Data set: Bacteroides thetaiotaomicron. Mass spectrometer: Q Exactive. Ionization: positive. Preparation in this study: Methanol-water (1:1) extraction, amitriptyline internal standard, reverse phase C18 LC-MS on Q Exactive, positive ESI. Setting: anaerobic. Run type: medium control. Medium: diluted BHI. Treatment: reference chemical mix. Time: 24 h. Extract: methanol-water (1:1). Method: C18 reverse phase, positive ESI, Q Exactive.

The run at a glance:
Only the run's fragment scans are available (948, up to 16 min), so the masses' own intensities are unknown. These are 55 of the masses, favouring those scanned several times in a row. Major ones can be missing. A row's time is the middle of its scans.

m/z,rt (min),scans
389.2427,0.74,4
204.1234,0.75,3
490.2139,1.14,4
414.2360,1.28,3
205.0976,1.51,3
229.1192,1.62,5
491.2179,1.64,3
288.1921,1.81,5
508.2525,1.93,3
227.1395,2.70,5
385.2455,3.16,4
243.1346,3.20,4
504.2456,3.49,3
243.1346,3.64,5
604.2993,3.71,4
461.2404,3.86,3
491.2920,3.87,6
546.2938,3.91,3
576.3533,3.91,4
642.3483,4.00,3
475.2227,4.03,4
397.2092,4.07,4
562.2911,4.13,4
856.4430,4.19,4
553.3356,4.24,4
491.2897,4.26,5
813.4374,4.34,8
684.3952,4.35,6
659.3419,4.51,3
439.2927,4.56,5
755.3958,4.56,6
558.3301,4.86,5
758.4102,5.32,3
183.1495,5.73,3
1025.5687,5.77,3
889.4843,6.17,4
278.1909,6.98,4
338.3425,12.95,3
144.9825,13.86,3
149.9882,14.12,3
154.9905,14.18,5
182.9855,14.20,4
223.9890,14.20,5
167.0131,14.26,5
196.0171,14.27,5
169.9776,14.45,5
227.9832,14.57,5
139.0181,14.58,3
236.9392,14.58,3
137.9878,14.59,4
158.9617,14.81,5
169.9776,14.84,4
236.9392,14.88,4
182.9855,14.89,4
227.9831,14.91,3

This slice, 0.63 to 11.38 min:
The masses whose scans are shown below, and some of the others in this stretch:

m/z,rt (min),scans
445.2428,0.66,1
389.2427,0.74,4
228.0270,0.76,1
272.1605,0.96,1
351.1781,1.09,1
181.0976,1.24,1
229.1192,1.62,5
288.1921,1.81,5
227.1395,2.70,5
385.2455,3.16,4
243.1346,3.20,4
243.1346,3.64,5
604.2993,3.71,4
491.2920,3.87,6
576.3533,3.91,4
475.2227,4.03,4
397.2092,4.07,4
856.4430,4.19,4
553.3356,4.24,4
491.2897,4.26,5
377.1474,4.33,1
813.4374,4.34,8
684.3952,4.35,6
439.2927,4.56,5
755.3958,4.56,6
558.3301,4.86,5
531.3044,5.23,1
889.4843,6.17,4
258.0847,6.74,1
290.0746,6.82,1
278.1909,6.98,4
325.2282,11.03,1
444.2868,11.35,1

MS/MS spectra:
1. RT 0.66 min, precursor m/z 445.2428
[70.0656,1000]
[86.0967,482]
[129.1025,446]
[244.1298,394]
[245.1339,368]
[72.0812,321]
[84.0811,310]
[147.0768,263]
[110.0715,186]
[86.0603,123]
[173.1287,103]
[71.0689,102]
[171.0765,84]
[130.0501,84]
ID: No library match. No confident formula. By mass alone: 173.1287 C8H17N2O2+, 171.0765 C7H11N2O3+, 147.0768 C5H11N2O3+, 130.0501 C5H8NO3+, 129.1025 C6H13N2O+, 110.0715 C5H8N3+, 86.0967 C5H12N+, 86.0603 C4H8NO+, 84.0811 C5H10N+, 72.0812 C4H10N+, 70.0656 C4H8N+. Often a marker: 110.0715 (histidine immonium), 86.0967 (leucine or isoleucine immonium), 84.0811 (lysine or pipecolate immonium); isomers are possible.

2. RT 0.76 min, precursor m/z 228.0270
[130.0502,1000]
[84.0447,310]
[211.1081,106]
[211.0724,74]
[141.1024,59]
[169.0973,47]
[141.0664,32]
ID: Likely formula C5H10NO7P ([M+H]+, ion C5H11NO7P+). (p = 0.79).
Chance of each structure for C5H10NO7P [M+H]+: gamma-Glutamyl phosphate, NC(CCC(=O)OP(=O)(O)O)C(=O)O 0.29 | 2-(phosphonoamino)pentanedioic acid, O=C(O)CCC(NP(=O)(O)O)C(=O)O 0.04 | alpha-glutamyl phosphate, NC(CCC(=O)O)C(=O)OP(=O)(O)O 0.04 | other 0.63
Annotated peaks: 84.0447 C4H6NO+ | 130.0502 C5H8NO3+ (H3PO4 lost)

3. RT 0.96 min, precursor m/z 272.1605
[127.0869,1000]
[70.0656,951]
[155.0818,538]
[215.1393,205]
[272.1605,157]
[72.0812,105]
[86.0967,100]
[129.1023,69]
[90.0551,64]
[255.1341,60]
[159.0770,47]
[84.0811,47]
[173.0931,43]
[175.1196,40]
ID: Tentatively Gly-Pro-Val, CC(C)C(NC(=O)C1CCCN1C(=O)CN)C(=O)O or a related isomer (C12H21N3O4, [M+H]+). (p = 0.68). Class: Polypeptides.
Annotated peaks: 70.0656 C4H8N+ | 72.0812 C4H10N+ | 84.0811 C5H10N+ | 86.0967 C5H12N+ | 90.0551 C3H8NO2+ | 127.0869 C6H11N2O+ | 129.1023 C6H13N2O+ | 155.0818 C7H11N2O2+ | 159.0770 C6H11N2O3+ | 173.0931 C7H13N2O3+ (C5H9NO lost) | 215.1393 C10H19N2O3+ (C2H3NO lost) | 255.1341 C12H19N2O4+ (NH3 lost) | 272.1605 C12H22N3O4+ (precursor)

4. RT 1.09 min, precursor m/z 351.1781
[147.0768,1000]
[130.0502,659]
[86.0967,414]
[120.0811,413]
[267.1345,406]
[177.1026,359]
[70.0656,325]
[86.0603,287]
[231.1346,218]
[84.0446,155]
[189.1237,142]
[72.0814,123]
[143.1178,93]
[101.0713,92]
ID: Best ion formula, uncertain: C14H27N2O8+. (p = 0.52).
Annotated peaks: 70.0656 C4H8N+ | 72.0814 C4H10N+ | 84.0446 C4H6NO+ | 86.0603 C4H8NO+ | 86.0967 C5H12N+ | 101.0713 C4H9N2O+ | 120.0811 C8H10N+ | 130.0502 C5H8NO3+ | 143.1178 C7H15N2O+ | 147.0768 C5H11N2O3+ | 177.1026 C10H13N2O+ | 189.1237 C8H17N2O3+ | 231.1346 C10H19N2O4+ | 267.1345 C13H19N2O4+

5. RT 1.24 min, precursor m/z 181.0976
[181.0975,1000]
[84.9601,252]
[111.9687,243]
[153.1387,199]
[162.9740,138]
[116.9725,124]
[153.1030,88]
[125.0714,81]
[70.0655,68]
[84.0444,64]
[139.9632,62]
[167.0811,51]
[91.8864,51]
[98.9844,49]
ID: Best ion formula, uncertain: C9H13N2O2+. The call may need more than this one scan.

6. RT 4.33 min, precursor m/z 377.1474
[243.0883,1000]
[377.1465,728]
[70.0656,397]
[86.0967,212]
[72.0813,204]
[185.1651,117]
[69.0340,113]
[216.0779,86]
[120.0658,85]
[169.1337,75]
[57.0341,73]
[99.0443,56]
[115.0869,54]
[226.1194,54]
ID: [M+H]+ of C17H20N4O6; best candidate, uncertain: Riboflavin, Cc1cc2nc3c(=O)[nH]c(=O)nc-3n(CC(O)C(O)C(O)CO)c2cc1C. (p = 0.68). Class: Pteridines and derivatives.
Chance of each structure for C17H20N4O6 [M+H]+: Riboflavin, Cc1cc2nc3c(=O)[nH]c(=O)nc-3n(CC(O)C(O)C(O)CO)c2cc1C 0.68 | Cc1cc2nc(-c3nnco3)c(=O)n(CC(O)C(O)C(O)CO)c2cc1C 0.08 | Cc1cccc2c1nc1c(=O)n(C)c(=O)nc-1n2CC(O)C(O)C(O)CO 0.07 | Cc1cc2nc3[nH]c(=O)n(CC(O)C(O)C(O)CO)c(=O)c3nc2cc1C 0.06 | other 0.11
Annotated peaks: 57.0341 C3H5O+ | 69.0340 C4H5O+ | 70.0656 C4H8N+ | 72.0813 C4H10N+ | 86.0967 C5H12N+ | 99.0443 C5H7O2+ | 115.0869 C5H11N2O+ | 120.0658 C4H10NO3+ | 169.1337 C9H17N2O+ | 216.0779 C11H10N3O2+ | 226.1194 C10H16N3O3+ | 243.0883 C12H11N4O2+ | 377.1465 C17H21N4O6+ (precursor)

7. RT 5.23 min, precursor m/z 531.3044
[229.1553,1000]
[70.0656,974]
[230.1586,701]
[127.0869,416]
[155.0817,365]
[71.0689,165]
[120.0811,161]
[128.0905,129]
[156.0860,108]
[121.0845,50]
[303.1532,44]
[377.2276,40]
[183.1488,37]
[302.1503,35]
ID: Best ion formula, uncertain: C24H43N4O9+. This ion alone may not settle the call. (p = 0.78).
Annotated peaks: 70.0656 C4H8N+ | 120.0811 C8H10N+ | 127.0869 C6H11N2O+ | 155.0817 C7H11N2O2+ | 229.1553 C11H21N2O3+

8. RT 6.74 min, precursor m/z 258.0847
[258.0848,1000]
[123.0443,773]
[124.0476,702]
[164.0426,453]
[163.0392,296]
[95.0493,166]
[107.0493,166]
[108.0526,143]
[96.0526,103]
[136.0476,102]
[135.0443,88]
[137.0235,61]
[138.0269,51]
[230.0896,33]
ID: Composition C15H13O4+; not identified further. The selected precursor is its M+1 isotope peak.

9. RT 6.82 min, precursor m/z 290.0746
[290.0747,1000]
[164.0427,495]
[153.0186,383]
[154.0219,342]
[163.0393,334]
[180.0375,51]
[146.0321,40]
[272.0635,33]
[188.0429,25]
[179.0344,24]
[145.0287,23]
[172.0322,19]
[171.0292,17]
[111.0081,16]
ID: Best ion formula, uncertain: C15H13O6+. The selected precursor is its M+1 isotope peak.

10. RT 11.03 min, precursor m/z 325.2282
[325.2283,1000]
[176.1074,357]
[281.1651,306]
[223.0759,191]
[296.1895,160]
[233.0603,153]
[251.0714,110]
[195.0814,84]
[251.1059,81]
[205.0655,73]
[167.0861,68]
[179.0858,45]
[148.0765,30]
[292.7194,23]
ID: Best ion formula, uncertain: C21H29N2O+. The call may need more than this one scan. (p = 0.73).
Annotated peaks: 148.0765 C9H10NO+ | 167.0861 C13H11+ | 176.1074 C11H14NO+ | 179.0858 C14H11+ | 195.0814 C14H11O+ | 281.1651 C18H21N2O+ (C3H8 lost) | 296.1895 C19H24N2O+• | 325.2283 C21H29N2O+ (precursor)

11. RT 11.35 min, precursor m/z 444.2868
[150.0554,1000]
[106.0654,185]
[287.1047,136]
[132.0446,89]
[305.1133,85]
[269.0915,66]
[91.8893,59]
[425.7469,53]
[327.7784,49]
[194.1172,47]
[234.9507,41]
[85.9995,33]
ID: Best ion formula, uncertain: C25H38N3O4+. (p = 0.64).
Annotated peaks: 106.0654 C7H8N+ | 132.0446 C8H6NO+ | 150.0554 C8H8NO2+ | 194.1172 C11H16NO2+

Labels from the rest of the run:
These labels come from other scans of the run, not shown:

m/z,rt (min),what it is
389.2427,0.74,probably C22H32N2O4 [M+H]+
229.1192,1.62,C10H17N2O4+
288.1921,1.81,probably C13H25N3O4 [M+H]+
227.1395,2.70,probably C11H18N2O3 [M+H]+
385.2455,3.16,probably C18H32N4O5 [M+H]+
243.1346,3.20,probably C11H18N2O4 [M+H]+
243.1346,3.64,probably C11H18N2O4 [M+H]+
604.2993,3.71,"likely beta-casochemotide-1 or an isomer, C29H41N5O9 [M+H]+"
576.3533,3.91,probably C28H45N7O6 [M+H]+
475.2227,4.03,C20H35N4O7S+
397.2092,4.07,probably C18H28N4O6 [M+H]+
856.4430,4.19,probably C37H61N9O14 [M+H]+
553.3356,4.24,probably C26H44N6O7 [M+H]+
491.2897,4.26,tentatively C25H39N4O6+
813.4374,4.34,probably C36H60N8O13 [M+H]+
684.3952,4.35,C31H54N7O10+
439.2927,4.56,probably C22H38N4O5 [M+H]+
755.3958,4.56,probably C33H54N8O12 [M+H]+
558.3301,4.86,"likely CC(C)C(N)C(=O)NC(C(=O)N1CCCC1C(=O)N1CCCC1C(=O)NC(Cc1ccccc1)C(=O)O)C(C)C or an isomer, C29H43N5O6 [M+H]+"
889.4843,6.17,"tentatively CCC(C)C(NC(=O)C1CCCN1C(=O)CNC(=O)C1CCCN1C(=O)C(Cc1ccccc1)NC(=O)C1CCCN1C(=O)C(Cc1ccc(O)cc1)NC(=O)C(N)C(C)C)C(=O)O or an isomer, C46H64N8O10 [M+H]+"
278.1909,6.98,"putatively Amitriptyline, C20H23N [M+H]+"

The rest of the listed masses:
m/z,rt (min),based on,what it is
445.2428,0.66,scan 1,unknown
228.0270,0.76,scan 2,probably C5H10NO7P [M+H]+
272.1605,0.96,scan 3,"tentatively Gly-Pro-Val or an isomer, C12H21N3O4 [M+H]+"
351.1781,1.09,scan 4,tentatively C14H27N2O8+
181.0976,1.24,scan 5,tentatively C9H13N2O2+
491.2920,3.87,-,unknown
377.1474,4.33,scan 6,"tentatively Riboflavin, C17H20N4O6 [M+H]+"
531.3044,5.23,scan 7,tentatively C24H43N4O9+
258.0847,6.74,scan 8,perhaps an isotope peak of C15H13O4+
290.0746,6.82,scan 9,perhaps an isotope peak of C15H13O6+
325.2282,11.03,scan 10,tentatively C21H29N2O+
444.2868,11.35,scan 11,tentatively C25H38N3O4+